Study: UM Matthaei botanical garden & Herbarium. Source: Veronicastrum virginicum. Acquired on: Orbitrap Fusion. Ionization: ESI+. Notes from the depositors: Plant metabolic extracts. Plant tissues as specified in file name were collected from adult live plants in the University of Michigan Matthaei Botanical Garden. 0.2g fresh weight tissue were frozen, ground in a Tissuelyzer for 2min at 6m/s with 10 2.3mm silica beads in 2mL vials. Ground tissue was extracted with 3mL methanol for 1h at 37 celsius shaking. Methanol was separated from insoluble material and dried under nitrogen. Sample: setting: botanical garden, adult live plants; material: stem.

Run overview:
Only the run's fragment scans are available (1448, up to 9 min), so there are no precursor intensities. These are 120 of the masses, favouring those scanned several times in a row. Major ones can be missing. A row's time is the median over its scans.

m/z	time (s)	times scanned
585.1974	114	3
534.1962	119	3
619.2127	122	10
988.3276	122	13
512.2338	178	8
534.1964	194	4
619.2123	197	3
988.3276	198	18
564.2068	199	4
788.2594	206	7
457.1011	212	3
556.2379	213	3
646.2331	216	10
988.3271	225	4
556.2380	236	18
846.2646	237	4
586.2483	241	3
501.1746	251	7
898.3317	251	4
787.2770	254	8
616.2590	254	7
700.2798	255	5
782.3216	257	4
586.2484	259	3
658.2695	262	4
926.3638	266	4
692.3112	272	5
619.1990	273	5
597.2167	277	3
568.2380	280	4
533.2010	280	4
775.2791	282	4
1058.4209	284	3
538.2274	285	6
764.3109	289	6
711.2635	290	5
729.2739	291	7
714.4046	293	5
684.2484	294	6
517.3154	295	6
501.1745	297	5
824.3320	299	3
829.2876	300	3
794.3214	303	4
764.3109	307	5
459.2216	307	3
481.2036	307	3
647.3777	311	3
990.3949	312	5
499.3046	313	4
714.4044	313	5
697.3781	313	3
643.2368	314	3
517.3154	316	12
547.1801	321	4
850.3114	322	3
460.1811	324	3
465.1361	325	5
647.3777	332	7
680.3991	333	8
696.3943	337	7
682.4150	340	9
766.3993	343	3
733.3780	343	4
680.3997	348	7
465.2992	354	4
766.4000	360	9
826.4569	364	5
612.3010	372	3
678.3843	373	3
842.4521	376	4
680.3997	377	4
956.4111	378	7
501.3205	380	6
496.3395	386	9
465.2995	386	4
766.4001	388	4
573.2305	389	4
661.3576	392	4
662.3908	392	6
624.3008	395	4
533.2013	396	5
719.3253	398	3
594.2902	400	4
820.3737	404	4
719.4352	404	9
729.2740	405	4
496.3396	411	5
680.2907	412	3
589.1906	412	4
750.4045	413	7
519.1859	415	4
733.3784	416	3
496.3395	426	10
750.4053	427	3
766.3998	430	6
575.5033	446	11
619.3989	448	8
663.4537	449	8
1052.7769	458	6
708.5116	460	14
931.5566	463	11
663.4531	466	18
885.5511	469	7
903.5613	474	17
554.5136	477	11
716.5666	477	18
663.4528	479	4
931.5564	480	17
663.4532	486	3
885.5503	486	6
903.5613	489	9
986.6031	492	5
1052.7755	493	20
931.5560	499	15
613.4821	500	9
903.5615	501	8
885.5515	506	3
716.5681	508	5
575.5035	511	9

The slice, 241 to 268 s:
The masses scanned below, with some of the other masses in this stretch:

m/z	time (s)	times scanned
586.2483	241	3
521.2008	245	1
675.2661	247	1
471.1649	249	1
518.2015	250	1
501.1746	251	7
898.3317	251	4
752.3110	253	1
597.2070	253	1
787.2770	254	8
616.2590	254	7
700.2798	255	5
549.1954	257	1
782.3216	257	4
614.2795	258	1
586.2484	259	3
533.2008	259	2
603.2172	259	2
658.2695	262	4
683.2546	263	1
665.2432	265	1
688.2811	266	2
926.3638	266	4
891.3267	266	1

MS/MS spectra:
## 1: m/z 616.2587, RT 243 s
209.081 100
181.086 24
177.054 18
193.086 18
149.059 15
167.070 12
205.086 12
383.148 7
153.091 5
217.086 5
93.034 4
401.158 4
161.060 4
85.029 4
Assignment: Tentatively COc1cc(C=CCO)cc(OC)c1OC(CO)C(O)c1cc(OC)c(OC2OC(CO)C(O)C(O)C2O)c(OC)c1 or a related isomer (C28H38O14, [M+NH4]+). Likely class: Lignan glycosides.
Annotated peaks:
- 93.034 C6H5O+
- 149.059 C9H9O2+
- 153.091 C9H13O2+
- 161.060 C10H9O2+
- 167.070 C9H11O3+
- 177.054 C10H9O3+
- 181.086 C10H13O3+
- 193.086 C11H13O3+
- 205.086 C12H13O3+
- 209.081 C11H13O4+
- 217.086 C13H13O3+
Candidates for C28H38O14 [M+NH4]+, with the chance of each:
- COc1cc(C=CCO)cc(OC)c1OC(CO)C(O)c1cc(OC)c(OC2OC(CO)C(O)C(O)C2O)c(OC)c1 0.11
- COc1cc(C(O)C(COC2OC(CO)C(O)C(O)C2O)Oc2c(OC)cc(C=CCO)cc2OC)cc(OC)c1O 0.09
- COc1cc(C(O)C(CO)Oc2c(OC)cc(C=CCOC3OC(CO)C(O)C(O)C3O)cc2OC)cc(OC)c1O 0.04
- COc1cc(C(O)C(COC2C(O)OC(CO)C(O)C2O)Oc2c(OC)cc(C=CCO)cc2OC)cc(OC)c1O 0.03
- not listed 0.73

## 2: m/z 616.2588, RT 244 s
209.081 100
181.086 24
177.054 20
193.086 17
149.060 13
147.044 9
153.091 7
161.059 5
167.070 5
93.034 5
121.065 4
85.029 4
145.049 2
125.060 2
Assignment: Tentatively COc1cc(C=CCO)cc(OC)c1OC(CO)C(O)c1cc(OC)c(OC2OC(CO)C(O)C(O)C2O)c(OC)c1 or a related isomer (C28H38O14, [M+NH4]+). Likely class: Lignan glycosides.
Annotated peaks:
- 93.034 C6H5O+
- 147.044 C9H7O2+
- 149.060 C9H9O2+
- 153.091 C9H13O2+
- 161.059 C10H9O2+
- 167.070 C9H11O3+
- 177.054 C10H9O3+
- 181.086 C10H13O3+
- 193.086 C11H13O3+
- 209.081 C11H13O4+
Candidates for C28H38O14 [M+NH4]+, with the chance of each:
- COc1cc(C=CCO)cc(OC)c1OC(CO)C(O)c1cc(OC)c(OC2OC(CO)C(O)C(O)C2O)c(OC)c1 0.11
- COc1cc(C(O)C(COC2OC(CO)C(O)C(O)C2O)Oc2c(OC)cc(C=CCO)cc2OC)cc(OC)c1O 0.09
- COc1cc(C(O)C(CO)Oc2c(OC)cc(C=CCOC3OC(CO)C(O)C(O)C3O)cc2OC)cc(OC)c1O 0.04
- COc1cc(C(O)C(COC2C(O)OC(CO)C(O)C2O)Oc2c(OC)cc(C=CCO)cc2OC)cc(OC)c1O 0.03
- not listed 0.73

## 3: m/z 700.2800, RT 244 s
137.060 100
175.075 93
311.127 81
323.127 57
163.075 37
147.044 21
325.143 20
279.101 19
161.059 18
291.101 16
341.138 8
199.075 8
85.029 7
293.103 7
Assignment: Tentatively COc1cc(C2Oc3c(OC)cc(C=CCOC4OC(CO)C(O)C(O)C4O)cc3C2CO)ccc1OC1OC(CO)C(O)C(O)C1O or a related isomer (C32H42O16, [M+NH4]+). Likely class: 2-arylbenzofuran flavonoids.
Annotated peaks:
- 85.029 C4H5O2+
- 137.060 C8H9O2+
- 147.044 C9H7O2+
- 161.059 C10H9O2+
- 163.075 C10H11O2+
- 175.075 C11H11O2+
- 199.075 C13H11O2+
- 279.101 C18H15O3+
- 291.101 C19H15O3+
- 293.103 C15H17O6+
- 311.127 C19H19O4+
- 323.127 C20H19O4+
- 325.143 C20H21O4+
- 341.138 C20H21O5+

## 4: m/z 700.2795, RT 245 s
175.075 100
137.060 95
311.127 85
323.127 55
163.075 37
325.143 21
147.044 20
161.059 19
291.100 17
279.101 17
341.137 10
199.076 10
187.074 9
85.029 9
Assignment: Tentatively COc1cc(C2Oc3c(OC)cc(C=CCOC4OC(CO)C(O)C(O)C4O)cc3C2CO)ccc1OC1OC(CO)C(O)C(O)C1O or a related isomer (C32H42O16, [M+NH4]+). Likely class: 2-arylbenzofuran flavonoids.
Annotated peaks:
- 85.029 C4H5O2+
- 137.060 C8H9O2+
- 147.044 C9H7O2+
- 161.059 C10H9O2+
- 163.075 C10H11O2+
- 175.075 C11H11O2+
- 199.076 C13H11O2+
- 279.101 C18H15O3+
- 311.127 C19H19O4+
- 323.127 C20H19O4+
- 325.143 C20H21O4+
- 341.137 C20H21O5+

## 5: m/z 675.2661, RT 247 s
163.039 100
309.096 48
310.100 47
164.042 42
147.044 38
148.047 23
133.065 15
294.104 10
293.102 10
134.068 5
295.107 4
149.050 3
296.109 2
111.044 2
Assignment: Formula candidates: C35H39N4O10+ 0.11.

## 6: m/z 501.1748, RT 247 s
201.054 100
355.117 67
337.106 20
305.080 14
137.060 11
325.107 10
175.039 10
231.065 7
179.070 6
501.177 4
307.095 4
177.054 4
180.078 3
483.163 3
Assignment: The ion is C26H29O10+.
Annotated peaks:
- 137.060 C8H9O2+
- 175.039 C10H7O3+
- 177.054 C10H9O3+
- 179.070 C10H11O3+
- 201.054 C12H9O3+
- 231.065 C13H11O4+
- 305.080 C19H13O4+
- 307.095 C19H15O4+
- 325.107 C19H17O5+
- 337.106 C20H17O5+
- 355.117 C20H19O6+
- 501.177 C26H29O10+ (precursor)

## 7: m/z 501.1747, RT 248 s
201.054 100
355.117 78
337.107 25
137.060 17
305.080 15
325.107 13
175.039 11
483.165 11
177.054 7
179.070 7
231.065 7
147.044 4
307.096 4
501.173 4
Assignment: The ion is C26H29O10+.
Annotated peaks:
- 137.060 C8H9O2+
- 147.044 C9H7O2+
- 175.039 C10H7O3+
- 177.054 C10H9O3+
- 179.070 C10H11O3+
- 201.054 C12H9O3+
- 231.065 C13H11O4+
- 305.080 C19H13O4+
- 307.096 C19H15O4+
- 325.107 C19H17O5+
- 337.107 C20H17O5+
- 355.117 C20H19O6+
- 483.165 C26H27O9+ (H2O lost)
- 501.173 C26H29O10+ (precursor)

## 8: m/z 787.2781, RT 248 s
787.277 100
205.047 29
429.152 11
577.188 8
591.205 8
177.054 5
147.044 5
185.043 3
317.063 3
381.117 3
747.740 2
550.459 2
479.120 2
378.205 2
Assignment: Likely formula C37H48O17 ([M+Na]+, ion C37H48NaO17+).
Annotated peaks:
- 147.044 C9H7O2+
- 177.054 C10H9O3+
- 185.043 C6H10NaO5+
- 205.047 C9H10NaO4+
- 317.063 C14H14NaO7+
- 429.152 C21H26NaO8+
- 479.120 C22H23O12+
- 577.188 C26H34NaO13+
- 787.277 C37H48NaO17+ (precursor)

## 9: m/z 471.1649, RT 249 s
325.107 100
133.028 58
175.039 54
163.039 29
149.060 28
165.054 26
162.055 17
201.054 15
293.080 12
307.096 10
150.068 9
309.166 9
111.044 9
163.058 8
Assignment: Best ion formula, uncertain: C25H27O9+.
Annotated peaks:
- 111.044 C6H7O2+
- 133.028 C8H5O2+
- 149.060 C9H9O2+
- 163.039 C9H7O3+
- 165.054 C9H9O3+
- 175.039 C10H7O3+
- 201.054 C12H9O3+
- 293.080 C18H13O4+
- 307.096 C19H15O4+
- 325.107 C19H17O5+

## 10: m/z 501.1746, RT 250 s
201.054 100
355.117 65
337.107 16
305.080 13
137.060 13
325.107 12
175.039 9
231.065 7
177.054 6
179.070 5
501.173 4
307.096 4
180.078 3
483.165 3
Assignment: The ion is C26H29O10+.
Annotated peaks:
- 137.060 C8H9O2+
- 175.039 C10H7O3+
- 177.054 C10H9O3+
- 179.070 C10H11O3+
- 201.054 C12H9O3+
- 231.065 C13H11O4+
- 305.080 C19H13O4+
- 307.096 C19H15O4+
- 325.107 C19H17O5+
- 337.107 C20H17O5+
- 355.117 C20H19O6+
- 501.173 C26H29O10+ (precursor)

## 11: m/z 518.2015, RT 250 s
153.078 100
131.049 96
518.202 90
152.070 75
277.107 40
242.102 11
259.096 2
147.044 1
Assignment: Formula candidates: C26H32NO10+ 0.83. If C26H32NO10+: fragment formulas: 277.107 C15H17O5+, 242.102 C11H16NO5+, 152.070 C8H10NO2+, 131.049 C9H7O+.

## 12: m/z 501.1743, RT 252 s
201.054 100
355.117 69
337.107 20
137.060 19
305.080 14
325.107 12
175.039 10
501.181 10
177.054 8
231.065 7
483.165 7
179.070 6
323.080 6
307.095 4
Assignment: The ion is C26H29O10+.
Annotated peaks:
- 137.060 C8H9O2+
- 175.039 C10H7O3+
- 177.054 C10H9O3+
- 179.070 C10H11O3+
- 201.054 C12H9O3+
- 231.065 C13H11O4+
- 305.080 C19H13O4+
- 307.095 C19H15O4+
- 325.107 C19H17O5+
- 337.107 C20H17O5+
- 355.117 C20H19O6+
- 483.165 C26H27O9+ (H2O lost)
- 501.181 C26H29O10+ (precursor)

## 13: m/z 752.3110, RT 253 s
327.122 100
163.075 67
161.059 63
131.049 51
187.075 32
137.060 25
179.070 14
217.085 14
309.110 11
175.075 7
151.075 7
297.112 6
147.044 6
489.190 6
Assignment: Likely formula C36H46O16 ([M+NH4]+, ion C36H50NO16+). Likely class: Lignan glycosides.
Annotated peaks:
- 131.049 C9H7O+
- 137.060 C8H9O2+
- 147.044 C9H7O2+
- 151.075 C9H11O2+
- 161.059 C10H9O2+
- 163.075 C10H11O2+
- 175.075 C11H11O2+
- 179.070 C10H11O3+
- 187.075 C12H11O2+
- 217.085 C13H13O3+
- 297.112 C18H17O4+
- 327.122 C19H19O5+

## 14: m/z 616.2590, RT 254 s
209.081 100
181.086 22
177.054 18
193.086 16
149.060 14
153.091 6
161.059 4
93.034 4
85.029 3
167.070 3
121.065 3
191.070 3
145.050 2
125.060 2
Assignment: Tentatively COc1cc(C=CCO)cc(OC)c1OC(CO)C(O)c1cc(OC)c(OC2OC(CO)C(O)C(O)C2O)c(OC)c1 or a related isomer (C28H38O14, [M+NH4]+). Likely class: Lignan glycosides.
Annotated peaks:
- 149.060 C9H9O2+
- 153.091 C9H13O2+
- 161.059 C10H9O2+
- 177.054 C10H9O3+
- 181.086 C10H13O3+
- 193.086 C11H13O3+
- 209.081 C11H13O4+
Candidates for C28H38O14 [M+NH4]+, with the chance of each:
- COc1cc(C=CCO)cc(OC)c1OC(CO)C(O)c1cc(OC)c(OC2OC(CO)C(O)C(O)C2O)c(OC)c1 0.11
- COc1cc(C(O)C(COC2OC(CO)C(O)C(O)C2O)Oc2c(OC)cc(C=CCO)cc2OC)cc(OC)c1O 0.09
- COc1cc(C(O)C(CO)Oc2c(OC)cc(C=CCOC3OC(CO)C(O)C(O)C3O)cc2OC)cc(OC)c1O 0.04
- COc1cc(C(O)C(COC2C(O)OC(CO)C(O)C2O)Oc2c(OC)cc(C=CCO)cc2OC)cc(OC)c1O 0.03
- not listed 0.73

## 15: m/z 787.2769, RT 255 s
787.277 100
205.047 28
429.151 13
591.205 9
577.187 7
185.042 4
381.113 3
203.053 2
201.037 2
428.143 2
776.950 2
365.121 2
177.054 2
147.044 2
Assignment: Likely formula C37H48O17 ([M+Na]+, ion C37H48NaO17+).
Annotated peaks:
- 147.044 C9H7O2+
- 177.054 C10H9O3+
- 185.042 C6H10NaO5+
- 201.037 C6H10NaO6+
- 203.053 C6H12NaO6+
- 205.047 C9H10NaO4+
- 365.121 C16H22NaO8+
- 381.113 C25H17O4+
- 577.187 C26H34NaO13+
- 787.277 C37H48NaO17+ (precursor)

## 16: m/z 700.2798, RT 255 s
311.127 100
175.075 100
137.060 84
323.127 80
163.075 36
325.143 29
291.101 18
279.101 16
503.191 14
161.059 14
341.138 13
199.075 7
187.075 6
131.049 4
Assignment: Tentatively COc1cc(C2Oc3c(OC)cc(C=CCOC4OC(CO)C(O)C(O)C4O)cc3C2CO)ccc1OC1OC(CO)C(O)C(O)C1O or a related isomer (C32H42O16, [M+NH4]+). Likely class: 2-arylbenzofuran flavonoids.
Annotated peaks:
- 131.049 C9H7O+
- 137.060 C8H9O2+
- 161.059 C10H9O2+
- 163.075 C10H11O2+
- 175.075 C11H11O2+
- 187.075 C12H11O2+
- 199.075 C13H11O2+
- 279.101 C18H15O3+
- 291.101 C19H15O3+
- 311.127 C19H19O4+
- 323.127 C20H19O4+
- 325.143 C20H21O4+
- 341.138 C20H21O5+
- 503.191 C26H31O10+

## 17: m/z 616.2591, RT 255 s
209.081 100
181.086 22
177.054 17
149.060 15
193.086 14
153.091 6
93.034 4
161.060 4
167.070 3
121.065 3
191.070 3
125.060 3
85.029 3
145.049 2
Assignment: Tentatively COc1cc(C=CCO)cc(OC)c1OC(CO)C(O)c1cc(OC)c(OC2OC(CO)C(O)C(O)C2O)c(OC)c1 or a related isomer (C28H38O14, [M+NH4]+). Likely class: Lignan glycosides.
Annotated peaks:
- 93.034 C6H5O+
- 149.060 C9H9O2+
- 153.091 C9H13O2+
- 161.060 C10H9O2+
- 177.054 C10H9O3+
- 181.086 C10H13O3+
- 193.086 C11H13O3+
- 209.081 C11H13O4+
Candidates for C28H38O14 [M+NH4]+, with the chance of each:
- COc1cc(C=CCO)cc(OC)c1OC(CO)C(O)c1cc(OC)c(OC2OC(CO)C(O)C(O)C2O)c(OC)c1 0.11
- COc1cc(C(O)C(COC2OC(CO)C(O)C(O)C2O)Oc2c(OC)cc(C=CCO)cc2OC)cc(OC)c1O 0.09
- COc1cc(C(O)C(CO)Oc2c(OC)cc(C=CCOC3OC(CO)C(O)C(O)C3O)cc2OC)cc(OC)c1O 0.04
- COc1cc(C(O)C(COC2C(O)OC(CO)C(O)C2O)Oc2c(OC)cc(C=CCO)cc2OC)cc(OC)c1O 0.03
- not listed 0.73

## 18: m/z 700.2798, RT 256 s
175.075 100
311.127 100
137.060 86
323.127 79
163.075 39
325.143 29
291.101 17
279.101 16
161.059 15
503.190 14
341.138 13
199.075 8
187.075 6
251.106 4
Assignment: Tentatively COc1cc(C2Oc3c(OC)cc(C=CCOC4OC(CO)C(O)C(O)C4O)cc3C2CO)ccc1OC1OC(CO)C(O)C(O)C1O or a related isomer (C32H42O16, [M+NH4]+). Likely class: 2-arylbenzofuran flavonoids.
Annotated peaks:
- 137.060 C8H9O2+
- 161.059 C10H9O2+
- 163.075 C10H11O2+
- 175.075 C11H11O2+
- 187.075 C12H11O2+
- 199.075 C13H11O2+
- 251.106 C17H15O2+
- 279.101 C18H15O3+
- 291.101 C19H15O3+
- 311.127 C19H19O4+
- 323.127 C20H19O4+
- 325.143 C20H21O4+
- 341.138 C20H21O5+
- 503.190 C26H31O10+

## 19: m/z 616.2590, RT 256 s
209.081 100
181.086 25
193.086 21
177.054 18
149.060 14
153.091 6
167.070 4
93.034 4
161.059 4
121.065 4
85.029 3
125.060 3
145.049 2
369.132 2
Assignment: Tentatively COc1cc(C=CCO)cc(OC)c1OC(CO)C(O)c1cc(OC)c(OC2OC(CO)C(O)C(O)C2O)c(OC)c1 or a related isomer (C28H38O14, [M+NH4]+). Likely class: Lignan glycosides.
Annotated peaks:
- 93.034 C6H5O+
- 149.060 C9H9O2+
- 153.091 C9H13O2+
- 167.070 C9H11O3+
- 177.054 C10H9O3+
- 181.086 C10H13O3+
- 193.086 C11H13O3+
- 209.081 C11H13O4+
Candidates for C28H38O14 [M+NH4]+, with the chance of each:
- COc1cc(C=CCO)cc(OC)c1OC(CO)C(O)c1cc(OC)c(OC2OC(CO)C(O)C(O)C2O)c(OC)c1 0.11
- COc1cc(C(O)C(COC2OC(CO)C(O)C(O)C2O)Oc2c(OC)cc(C=CCO)cc2OC)cc(OC)c1O 0.09
- COc1cc(C(O)C(CO)Oc2c(OC)cc(C=CCOC3OC(CO)C(O)C(O)C3O)cc2OC)cc(OC)c1O 0.04
- COc1cc(C(O)C(COC2C(O)OC(CO)C(O)C2O)Oc2c(OC)cc(C=CCO)cc2OC)cc(OC)c1O 0.03
- not listed 0.73

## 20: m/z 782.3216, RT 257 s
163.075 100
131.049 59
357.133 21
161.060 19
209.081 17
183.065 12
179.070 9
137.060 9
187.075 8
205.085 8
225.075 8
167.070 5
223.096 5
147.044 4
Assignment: Comes out with scan 8, and the two masses fit one molecule, C37H48O17, as [M+Na]+ there and [M+NH4]+ here. The ion is then C37H52NO17+.
Annotated peaks:
- 131.049 C9H7O+
- 137.060 C8H9O2+
- 147.044 C9H7O2+
- 161.060 C10H9O2+
- 163.075 C10H11O2+
- 167.070 C9H11O3+
- 179.070 C10H11O3+
- 183.065 C9H11O4+
- 187.075 C12H11O2+
- 205.085 C12H13O3+
- 209.081 C11H13O4+
- 223.096 C12H15O4+
- 225.075 C11H13O5+
- 357.133 C20H21O6+

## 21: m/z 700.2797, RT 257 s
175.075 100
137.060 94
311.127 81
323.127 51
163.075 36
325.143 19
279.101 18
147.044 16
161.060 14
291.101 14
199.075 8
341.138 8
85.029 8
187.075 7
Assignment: Tentatively COc1cc(C2Oc3c(OC)cc(C=CCOC4OC(CO)C(O)C(O)C4O)cc3C2CO)ccc1OC1OC(CO)C(O)C(O)C1O or a related isomer (C32H42O16, [M+NH4]+). Likely class: 2-arylbenzofuran flavonoids.
Annotated peaks:
- 85.029 C4H5O2+
- 137.060 C8H9O2+
- 147.044 C9H7O2+
- 161.060 C10H9O2+
- 163.075 C10H11O2+
- 175.075 C11H11O2+
- 187.075 C12H11O2+
- 199.075 C13H11O2+
- 279.101 C18H15O3+
- 291.101 C19H15O3+
- 311.127 C19H19O4+
- 323.127 C20H19O4+
- 325.143 C20H21O4+
- 341.138 C20H21O5+

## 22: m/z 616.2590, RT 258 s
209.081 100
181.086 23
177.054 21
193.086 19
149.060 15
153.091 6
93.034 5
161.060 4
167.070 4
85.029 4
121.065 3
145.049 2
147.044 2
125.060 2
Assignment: Tentatively COc1cc(C=CCO)cc(OC)c1OC(CO)C(O)c1cc(OC)c(OC2OC(CO)C(O)C(O)C2O)c(OC)c1 or a related isomer (C28H38O14, [M+NH4]+). Likely class: Lignan glycosides.
Annotated peaks:
- 93.034 C6H5O+
- 149.060 C9H9O2+
- 153.091 C9H13O2+
- 177.054 C10H9O3+
- 181.086 C10H13O3+
- 193.086 C11H13O3+
- 209.081 C11H13O4+
Candidates for C28H38O14 [M+NH4]+, with the chance of each:
- COc1cc(C=CCO)cc(OC)c1OC(CO)C(O)c1cc(OC)c(OC2OC(CO)C(O)C(O)C2O)c(OC)c1 0.11
- COc1cc(C(O)C(COC2OC(CO)C(O)C(O)C2O)Oc2c(OC)cc(C=CCO)cc2OC)cc(OC)c1O 0.09
- COc1cc(C(O)C(CO)Oc2c(OC)cc(C=CCOC3OC(CO)C(O)C(O)C3O)cc2OC)cc(OC)c1O 0.04
- COc1cc(C(O)C(COC2C(O)OC(CO)C(O)C2O)Oc2c(OC)cc(C=CCO)cc2OC)cc(OC)c1O 0.03
- not listed 0.73

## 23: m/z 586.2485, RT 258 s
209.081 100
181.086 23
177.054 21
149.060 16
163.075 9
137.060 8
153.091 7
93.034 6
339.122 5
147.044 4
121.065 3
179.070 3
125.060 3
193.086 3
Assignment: Tentatively Citrusin B, COc1cc(C(O)C(CO)Oc2c(OC)cc(C=CCO)cc2OC)ccc1OC1OC(CO)C(O)C(O)C1O or a related isomer (C27H36O13, [M+NH4]+).
Annotated peaks:
- 93.034 C6H5O+
- 137.060 C8H9O2+
- 149.060 C9H9O2+
- 153.091 C9H13O2+
- 163.075 C10H11O2+
- 177.054 C10H9O3+
- 181.086 C10H13O3+
- 209.081 C11H13O4+
Candidates for C27H36O13 [M+NH4]+, with the chance of each:
- Citrusin B, COc1cc(C(O)C(CO)Oc2c(OC)cc(C=CCO)cc2OC)ccc1OC1OC(CO)C(O)C(O)C1O 0.30
- Guaiacylglycerol beta-sinapyl ether 7-O-glucoside, COc1cc(C(OC2OC(CO)C(O)C(O)C2O)C(CO)Oc2c(OC)cc(C=CCO)cc2OC)ccc1O 0.11
- COc1cc(C(O)C(CO)Oc2c(OC)cc(C=CCOC3OC(CO)C(O)C(O)C3O)cc2OC)ccc1O 0.03
- not listed 0.56

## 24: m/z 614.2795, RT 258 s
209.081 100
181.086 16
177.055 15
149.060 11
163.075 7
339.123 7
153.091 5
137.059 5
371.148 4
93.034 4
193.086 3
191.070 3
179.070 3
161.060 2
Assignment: Likely formula C29H40O13 ([M+NH4]+, ion C29H44NO13+).
Annotated peaks:
- 137.059 C8H9O2+
- 149.060 C9H9O2+
- 153.091 C9H13O2+
- 163.075 C10H11O2+
- 177.055 C10H9O3+
- 181.086 C10H13O3+
- 209.081 C11H13O4+

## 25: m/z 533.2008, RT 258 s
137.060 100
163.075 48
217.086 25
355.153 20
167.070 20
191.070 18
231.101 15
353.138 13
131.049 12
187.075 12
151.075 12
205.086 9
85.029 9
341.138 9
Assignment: The ion is C27H33O11+.
Annotated peaks:
- 85.029 C4H5O2+
- 131.049 C9H7O+
- 137.060 C8H9O2+
- 151.075 C9H11O2+
- 163.075 C10H11O2+
- 167.070 C9H11O3+
- 187.075 C12H11O2+
- 191.070 C11H11O3+
- 205.086 C12H13O3+
- 217.086 C13H13O3+
- 231.101 C14H15O3+
- 341.138 C20H21O5+
- 353.138 C21H21O5+
- 355.153 C21H23O5+

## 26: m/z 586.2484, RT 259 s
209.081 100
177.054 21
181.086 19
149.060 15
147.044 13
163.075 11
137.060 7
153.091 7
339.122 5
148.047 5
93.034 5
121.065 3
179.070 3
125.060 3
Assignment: Tentatively Citrusin B, COc1cc(C(O)C(CO)Oc2c(OC)cc(C=CCO)cc2OC)ccc1OC1OC(CO)C(O)C(O)C1O or a related isomer (C27H36O13, [M+NH4]+).
Annotated peaks:
- 93.034 C6H5O+
- 137.060 C8H9O2+
- 147.044 C9H7O2+
- 149.060 C9H9O2+
- 153.091 C9H13O2+
- 163.075 C10H11O2+
- 177.054 C10H9O3+
- 181.086 C10H13O3+
- 209.081 C11H13O4+
Candidates for C27H36O13 [M+NH4]+, with the chance of each:
- Citrusin B, COc1cc(C(O)C(CO)Oc2c(OC)cc(C=CCO)cc2OC)ccc1OC1OC(CO)C(O)C(O)C1O 0.30
- Guaiacylglycerol beta-sinapyl ether 7-O-glucoside, COc1cc(C(OC2OC(CO)C(O)C(O)C2O)C(CO)Oc2c(OC)cc(C=CCO)cc2OC)ccc1O 0.11
- COc1cc(C(O)C(CO)Oc2c(OC)cc(C=CCOC3OC(CO)C(O)C(O)C3O)cc2OC)ccc1O 0.03
- not listed 0.56

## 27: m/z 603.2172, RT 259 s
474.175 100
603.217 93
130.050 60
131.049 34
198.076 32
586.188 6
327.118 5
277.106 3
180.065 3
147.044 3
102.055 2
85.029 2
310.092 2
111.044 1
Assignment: Precursor loses C5H7NO3 to 474.175. Fragments with one fitting formula: 130.050 C5H8NO3+. Formula candidates: C29H35N2O12+ 0.29.

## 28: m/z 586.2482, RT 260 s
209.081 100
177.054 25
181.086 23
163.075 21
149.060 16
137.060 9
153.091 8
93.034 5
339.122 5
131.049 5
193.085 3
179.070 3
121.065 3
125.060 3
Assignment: Tentatively Citrusin B, COc1cc(C(O)C(CO)Oc2c(OC)cc(C=CCO)cc2OC)ccc1OC1OC(CO)C(O)C(O)C1O or a related isomer (C27H36O13, [M+NH4]+).
Annotated peaks:
- 93.034 C6H5O+
- 131.049 C9H7O+
- 137.060 C8H9O2+
- 149.060 C9H9O2+
- 153.091 C9H13O2+
- 163.075 C10H11O2+
- 177.054 C10H9O3+
- 181.086 C10H13O3+
- 209.081 C11H13O4+
Candidates for C27H36O13 [M+NH4]+, with the chance of each:
- Citrusin B, COc1cc(C(O)C(CO)Oc2c(OC)cc(C=CCO)cc2OC)ccc1OC1OC(CO)C(O)C(O)C1O 0.30
- Guaiacylglycerol beta-sinapyl ether 7-O-glucoside, COc1cc(C(OC2OC(CO)C(O)C(O)C2O)C(CO)Oc2c(OC)cc(C=CCO)cc2OC)ccc1O 0.11
- COc1cc(C(O)C(CO)Oc2c(OC)cc(C=CCOC3OC(CO)C(O)C(O)C3O)cc2OC)ccc1O 0.03
- not listed 0.56

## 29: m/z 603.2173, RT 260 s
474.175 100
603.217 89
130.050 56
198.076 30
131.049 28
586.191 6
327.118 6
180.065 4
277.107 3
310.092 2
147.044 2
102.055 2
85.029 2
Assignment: Precursor loses C5H7NO3 to 474.175. Fragments with one fitting formula: 130.050 C5H8NO3+. Formula candidates: C29H35N2O12+ 0.32.

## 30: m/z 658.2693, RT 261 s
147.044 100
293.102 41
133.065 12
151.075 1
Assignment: Likely formula C30H40O15 ([M+NH4]+, ion C30H44NO15+). Likely class: Prenol lipids.
Annotated peaks:
- 133.065 C9H9O+
- 147.044 C9H7O2+
- 293.102 C15H17O6+

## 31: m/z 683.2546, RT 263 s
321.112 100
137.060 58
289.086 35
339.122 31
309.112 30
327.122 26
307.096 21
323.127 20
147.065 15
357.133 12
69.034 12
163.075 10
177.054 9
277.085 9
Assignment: Best ion formula, uncertain: C32H43O16+.
Annotated peaks:
- 69.034 C4H5O+
- 137.060 C8H9O2+
- 147.065 C6H11O4+
- 163.075 C10H11O2+
- 177.054 C10H9O3+
- 277.085 C18H13O3+
- 289.086 C19H13O3+
- 307.096 C19H15O4+
- 309.112 C19H17O4+
- 321.112 C20H17O4+
- 323.127 C20H19O4+
- 327.122 C19H19O5+
- 339.122 C20H19O5+
- 357.133 C20H21O6+

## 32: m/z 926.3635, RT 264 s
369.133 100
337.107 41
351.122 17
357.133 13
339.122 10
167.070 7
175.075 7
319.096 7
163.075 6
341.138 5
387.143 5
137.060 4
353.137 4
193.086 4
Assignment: Likely formula C43H56O21 ([M+NH4]+, ion C43H60NO21+).
Annotated peaks:
- 163.075 C10H11O2+
- 167.070 C9H11O3+
- 175.075 C11H11O2+
- 319.096 C20H15O4+
- 337.107 C20H17O5+
- 339.122 C20H19O5+
- 341.138 C20H21O5+
- 351.122 C21H19O5+
- 357.133 C20H21O6+
- 369.133 C21H21O6+
- 387.143 C21H23O7+

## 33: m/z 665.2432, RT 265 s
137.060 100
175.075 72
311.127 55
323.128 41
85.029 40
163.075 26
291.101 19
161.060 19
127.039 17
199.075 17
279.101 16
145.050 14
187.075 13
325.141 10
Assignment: Tentatively COc1cc(C2Oc3c(OC)cc(C=CCOC4OC(CO)C(O)C(O)C4O)cc3C2CO)ccc1OC1OC(CO)C(O)C(O)C1O or a related isomer (C32H42O16, [M+H-H2O]+). Likely class: 2-arylbenzofuran flavonoids.
Annotated peaks:
- 85.029 C4H5O2+
- 127.039 C6H7O3+
- 137.060 C8H9O2+
- 145.050 C6H9O4+
- 161.060 C10H9O2+
- 163.075 C10H11O2+
- 175.075 C11H11O2+
- 187.075 C12H11O2+
- 199.075 C13H11O2+
- 279.101 C18H15O3+
- 291.101 C19H15O3+
- 311.127 C19H19O4+
- 323.128 C20H19O4+

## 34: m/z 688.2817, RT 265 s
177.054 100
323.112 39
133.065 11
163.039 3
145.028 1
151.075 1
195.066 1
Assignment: Likely formula C31H42O16 ([M+NH4]+, ion C31H46NO16+). Likely class: Prenol lipids.
Annotated peaks:
- 133.065 C9H9O+
- 177.054 C10H9O3+
- 323.112 C16H19O7+

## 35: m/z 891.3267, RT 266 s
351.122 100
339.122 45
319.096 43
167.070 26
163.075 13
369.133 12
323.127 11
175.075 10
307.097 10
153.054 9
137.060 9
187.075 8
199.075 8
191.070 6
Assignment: Appears at about the same time as scan 32, and the two masses fit one molecule, C43H56O21, as [M+NH4]+ there and [M+H-H2O]+ here. The ion is then C43H55O20+.
Annotated peaks:
- 137.060 C8H9O2+
- 153.054 C8H9O3+
- 163.075 C10H11O2+
- 167.070 C9H11O3+
- 175.075 C11H11O2+
- 187.075 C12H11O2+
- 191.070 C11H11O3+
- 199.075 C13H11O2+
- 307.097 C19H15O4+
- 319.096 C20H15O4+
- 323.127 C20H19O4+
- 339.122 C20H19O5+
- 351.122 C21H19O5+
- 369.133 C21H21O6+

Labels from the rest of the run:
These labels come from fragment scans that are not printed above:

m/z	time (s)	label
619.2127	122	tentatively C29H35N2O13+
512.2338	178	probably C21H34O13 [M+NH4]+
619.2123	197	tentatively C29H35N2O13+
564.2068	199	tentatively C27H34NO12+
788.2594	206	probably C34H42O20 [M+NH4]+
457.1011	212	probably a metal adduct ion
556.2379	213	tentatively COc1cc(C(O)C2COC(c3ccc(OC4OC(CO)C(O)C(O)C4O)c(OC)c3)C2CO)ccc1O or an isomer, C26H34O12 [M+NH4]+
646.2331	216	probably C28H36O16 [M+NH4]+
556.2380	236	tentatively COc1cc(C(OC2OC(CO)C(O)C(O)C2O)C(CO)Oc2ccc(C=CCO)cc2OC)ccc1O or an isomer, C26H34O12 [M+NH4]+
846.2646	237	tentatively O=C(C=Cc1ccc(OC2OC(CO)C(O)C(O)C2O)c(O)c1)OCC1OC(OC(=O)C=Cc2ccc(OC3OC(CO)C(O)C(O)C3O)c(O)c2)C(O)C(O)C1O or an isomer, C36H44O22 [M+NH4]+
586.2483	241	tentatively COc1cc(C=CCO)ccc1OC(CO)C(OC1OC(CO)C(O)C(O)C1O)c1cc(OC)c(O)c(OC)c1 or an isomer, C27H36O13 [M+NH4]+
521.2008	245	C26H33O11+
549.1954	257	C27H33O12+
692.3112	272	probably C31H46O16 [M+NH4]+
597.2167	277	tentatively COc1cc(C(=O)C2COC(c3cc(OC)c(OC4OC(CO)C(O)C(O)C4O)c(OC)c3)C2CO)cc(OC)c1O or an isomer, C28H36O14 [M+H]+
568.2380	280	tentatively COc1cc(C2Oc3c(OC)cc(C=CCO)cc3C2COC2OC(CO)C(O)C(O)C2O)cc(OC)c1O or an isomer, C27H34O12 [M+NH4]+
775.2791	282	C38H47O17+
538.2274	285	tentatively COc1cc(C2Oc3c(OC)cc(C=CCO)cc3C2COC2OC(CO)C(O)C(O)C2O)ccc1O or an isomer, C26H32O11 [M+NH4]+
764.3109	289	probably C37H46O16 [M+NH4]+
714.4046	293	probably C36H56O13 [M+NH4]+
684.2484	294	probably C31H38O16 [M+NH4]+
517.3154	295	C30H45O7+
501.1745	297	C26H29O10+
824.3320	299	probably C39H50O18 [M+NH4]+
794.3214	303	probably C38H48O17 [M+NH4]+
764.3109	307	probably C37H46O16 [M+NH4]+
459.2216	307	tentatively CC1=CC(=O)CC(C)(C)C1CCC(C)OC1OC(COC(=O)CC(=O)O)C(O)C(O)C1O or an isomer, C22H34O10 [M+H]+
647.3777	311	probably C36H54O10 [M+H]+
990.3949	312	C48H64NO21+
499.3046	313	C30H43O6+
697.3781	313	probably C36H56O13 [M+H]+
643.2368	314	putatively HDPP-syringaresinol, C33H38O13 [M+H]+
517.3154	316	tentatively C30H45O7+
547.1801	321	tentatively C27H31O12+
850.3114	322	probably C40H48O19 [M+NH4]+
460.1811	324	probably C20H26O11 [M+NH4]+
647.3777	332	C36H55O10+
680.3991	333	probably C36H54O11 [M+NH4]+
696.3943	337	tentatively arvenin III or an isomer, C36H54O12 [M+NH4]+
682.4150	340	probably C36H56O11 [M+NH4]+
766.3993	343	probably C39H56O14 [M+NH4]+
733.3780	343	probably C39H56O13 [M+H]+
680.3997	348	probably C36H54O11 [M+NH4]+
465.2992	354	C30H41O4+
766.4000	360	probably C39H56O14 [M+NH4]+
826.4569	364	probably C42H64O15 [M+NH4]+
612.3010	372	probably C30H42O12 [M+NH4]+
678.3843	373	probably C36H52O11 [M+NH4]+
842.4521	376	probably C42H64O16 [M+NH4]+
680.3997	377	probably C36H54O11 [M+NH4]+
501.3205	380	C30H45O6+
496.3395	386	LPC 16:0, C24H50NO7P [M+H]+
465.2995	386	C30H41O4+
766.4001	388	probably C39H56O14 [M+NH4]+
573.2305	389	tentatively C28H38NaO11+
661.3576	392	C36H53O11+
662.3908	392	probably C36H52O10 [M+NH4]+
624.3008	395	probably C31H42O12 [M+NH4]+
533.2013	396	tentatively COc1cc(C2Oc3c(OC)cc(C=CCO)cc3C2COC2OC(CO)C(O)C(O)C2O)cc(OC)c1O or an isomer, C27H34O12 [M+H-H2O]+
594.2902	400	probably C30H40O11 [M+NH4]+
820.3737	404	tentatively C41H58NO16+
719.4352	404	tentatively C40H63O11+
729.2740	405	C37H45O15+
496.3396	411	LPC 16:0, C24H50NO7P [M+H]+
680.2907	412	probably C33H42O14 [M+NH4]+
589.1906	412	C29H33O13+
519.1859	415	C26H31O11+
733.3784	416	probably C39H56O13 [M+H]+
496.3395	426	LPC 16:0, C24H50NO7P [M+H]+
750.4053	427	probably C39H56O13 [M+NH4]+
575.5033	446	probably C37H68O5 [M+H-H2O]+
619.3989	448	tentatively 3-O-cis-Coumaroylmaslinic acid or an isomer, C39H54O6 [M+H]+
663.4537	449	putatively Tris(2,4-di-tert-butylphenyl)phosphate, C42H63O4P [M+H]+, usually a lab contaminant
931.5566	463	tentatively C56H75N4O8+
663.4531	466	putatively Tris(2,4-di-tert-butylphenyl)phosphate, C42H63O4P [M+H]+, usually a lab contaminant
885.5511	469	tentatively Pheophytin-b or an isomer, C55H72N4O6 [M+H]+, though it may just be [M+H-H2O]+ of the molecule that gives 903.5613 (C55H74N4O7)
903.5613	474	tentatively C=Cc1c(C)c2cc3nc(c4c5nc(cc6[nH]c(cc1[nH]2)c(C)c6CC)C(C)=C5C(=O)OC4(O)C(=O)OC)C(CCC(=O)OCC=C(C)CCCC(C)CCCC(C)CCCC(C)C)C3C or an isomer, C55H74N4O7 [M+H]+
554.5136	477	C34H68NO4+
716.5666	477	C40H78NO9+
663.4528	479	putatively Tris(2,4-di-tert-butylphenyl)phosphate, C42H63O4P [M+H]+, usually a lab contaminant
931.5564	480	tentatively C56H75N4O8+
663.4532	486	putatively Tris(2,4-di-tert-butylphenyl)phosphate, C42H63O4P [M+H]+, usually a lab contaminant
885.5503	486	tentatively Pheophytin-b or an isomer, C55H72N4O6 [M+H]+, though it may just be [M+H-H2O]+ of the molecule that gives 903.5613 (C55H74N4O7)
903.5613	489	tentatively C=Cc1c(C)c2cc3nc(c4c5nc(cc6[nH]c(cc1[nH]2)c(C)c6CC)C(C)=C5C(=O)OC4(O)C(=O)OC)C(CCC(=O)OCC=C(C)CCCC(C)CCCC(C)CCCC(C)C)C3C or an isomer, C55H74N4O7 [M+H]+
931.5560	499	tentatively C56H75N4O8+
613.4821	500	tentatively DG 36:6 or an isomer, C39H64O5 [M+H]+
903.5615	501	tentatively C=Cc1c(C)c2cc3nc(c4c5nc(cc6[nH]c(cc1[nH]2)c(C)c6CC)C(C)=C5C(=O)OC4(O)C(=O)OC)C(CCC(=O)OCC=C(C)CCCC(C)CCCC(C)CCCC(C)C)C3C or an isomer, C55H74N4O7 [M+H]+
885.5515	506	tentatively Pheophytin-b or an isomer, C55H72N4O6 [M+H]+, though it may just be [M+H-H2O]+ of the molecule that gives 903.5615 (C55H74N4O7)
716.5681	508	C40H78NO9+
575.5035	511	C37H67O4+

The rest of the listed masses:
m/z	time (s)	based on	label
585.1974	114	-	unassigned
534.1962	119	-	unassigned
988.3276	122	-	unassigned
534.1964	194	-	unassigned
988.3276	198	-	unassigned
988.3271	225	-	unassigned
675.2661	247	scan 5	unassigned
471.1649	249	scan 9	tentatively C25H27O9+
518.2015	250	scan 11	unassigned
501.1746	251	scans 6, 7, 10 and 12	C26H29O10+
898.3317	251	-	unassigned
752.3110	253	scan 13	probably C36H46O16 [M+NH4]+
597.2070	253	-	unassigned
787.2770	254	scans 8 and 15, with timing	probably [M+Na]+ of the molecule that gives 782.3216 (C37H48O17)
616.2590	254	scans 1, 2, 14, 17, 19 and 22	tentatively COc1cc(C=CCO)cc(OC)c1OC(CO)C(O)c1cc(OC)c(OC2OC(CO)C(O)C(O)C2O)c(OC)c1 or an isomer, C28H38O14 [M+NH4]+
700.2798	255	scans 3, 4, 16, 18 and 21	tentatively COc1cc(C2Oc3c(OC)cc(C=CCOC4OC(CO)C(O)C(O)C4O)cc3C2CO)ccc1OC1OC(CO)C(O)C(O)C1O or an isomer, C32H42O16 [M+NH4]+
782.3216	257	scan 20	probably C37H48O17 [M+NH4]+
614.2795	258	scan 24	probably C29H40O13 [M+NH4]+
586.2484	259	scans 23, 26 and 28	tentatively Citrusin B or an isomer, C27H36O13 [M+NH4]+
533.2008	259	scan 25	C27H33O11+
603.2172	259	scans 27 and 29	unassigned
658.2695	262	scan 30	probably C30H40O15 [M+NH4]+
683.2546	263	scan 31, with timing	probably [M+H]+ of the molecule that gives 665.2432 (C32H42O16)
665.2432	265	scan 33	tentatively COc1cc(C2Oc3c(OC)cc(C=CCOC4OC(CO)C(O)C(O)C4O)cc3C2CO)ccc1OC1OC(CO)C(O)C(O)C1O or an isomer, C32H42O16 [M+H-H2O]+
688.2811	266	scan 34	probably C31H42O16 [M+NH4]+
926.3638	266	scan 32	probably C43H56O21 [M+NH4]+
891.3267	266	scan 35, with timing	probably [M+H-H2O]+ of the molecule that gives 926.3638 (C43H56O21)
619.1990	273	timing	probably [M+Na]+ of the molecule that gives 597.2167 (C28H36O14)
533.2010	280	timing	probably [M+H-H2O]+ of the molecule that gives 568.2380 (C27H34O12)
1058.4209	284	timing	probably [2M+NH4]+ of the molecule that gives 538.2274 (C26H32O11)
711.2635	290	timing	probably [M+H-2H2O]+ of the molecule that gives 764.3109 (C37H46O16)
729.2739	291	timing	probably [M+H-H2O]+ of the molecule that gives 764.3109 (C37H46O16)
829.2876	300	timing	probably [M+Na]+ of the molecule that gives 824.3320 (C39H50O18)
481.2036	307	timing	probably [M+Na]+ of the molecule that gives 459.2216 (C22H34O10)
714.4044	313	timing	probably [M+NH4]+ of the molecule that gives 697.3781 (C36H56O13)
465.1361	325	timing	probably [M+Na]+ of the molecule that gives 460.1811 (C20H26O11)
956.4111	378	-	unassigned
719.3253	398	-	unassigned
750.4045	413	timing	probably [M+NH4]+ of the molecule that gives 733.3784 (C39H56O13)
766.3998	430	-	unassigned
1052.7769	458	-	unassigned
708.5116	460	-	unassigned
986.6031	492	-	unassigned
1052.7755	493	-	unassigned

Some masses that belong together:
- At 257 s, 2 masses probably come from one molecule, C37H48O17: 782.3216 [M+NH4]+ and 787.2770 [M+Na]+.
- At 265 s, 2 masses probably come from one molecule, tentatively COc1cc(C2Oc3c(OC)cc(C=CCOC4OC(CO)C(O)C(O)C4O)cc3C2CO)ccc1OC1OC(CO)C(O)C(O)C1O or an isomer (C32H42O16): 665.2432 [M+H-H2O]+ and 683.2546 [M+H]+.
- At 266 s, 2 masses probably come from one molecule, C43H56O21: 926.3638 [M+NH4]+ and 891.3267 [M+H-H2O]+.
- At 277 s, 2 masses probably come from one molecule, tentatively COc1cc(C(=O)C2COC(c3cc(OC)c(OC4OC(CO)C(O)C(O)C4O)c(OC)c3)C2CO)cc(OC)c1O or an isomer (C28H36O14): 597.2167 [M+H]+ and 619.1990 [M+Na]+.
- At 280 s, 2 masses probably come from one molecule, tentatively COc1cc(C2Oc3c(OC)cc(C=CCO)cc3C2COC2OC(CO)C(O)C(O)C2O)cc(OC)c1O or an isomer (C27H34O12): 568.2380 [M+NH4]+ and 533.2010 [M+H-H2O]+.
- At 285 s, 2 masses probably come from one molecule, tentatively COc1cc(C2Oc3c(OC)cc(C=CCO)cc3C2COC2OC(CO)C(O)C(O)C2O)ccc1O or an isomer (C26H32O11): 538.2274 [M+NH4]+ and 1058.4209 [2M+NH4]+.
- At 289 s, 3 masses probably come from one molecule, C37H46O16: 764.3109 [M+NH4]+, 729.2739 [M+H-H2O]+ and 711.2635 [M+H-2H2O]+.
- At 299 s, 2 masses probably come from one molecule, C39H50O18: 824.3320 [M+NH4]+ and 829.2876 [M+Na]+.
- At 307 s, 2 masses probably come from one molecule, tentatively CC1=CC(=O)CC(C)(C)C1CCC(C)OC1OC(COC(=O)CC(=O)O)C(O)C(O)C1O or an isomer (C22H34O10): 459.2216 [M+H]+ and 481.2036 [M+Na]+.
- At 313 s, 2 masses probably come from one molecule, C36H56O13: 697.3781 [M+H]+ and 714.4044 [M+NH4]+.
- At 324 s, 2 masses probably come from one molecule, C20H26O11: 460.1811 [M+NH4]+ and 465.1361 [M+Na]+.
- At 416 s, 2 masses probably come from one molecule, C39H56O13: 733.3784 [M+H]+ and 750.4045 [M+NH4]+.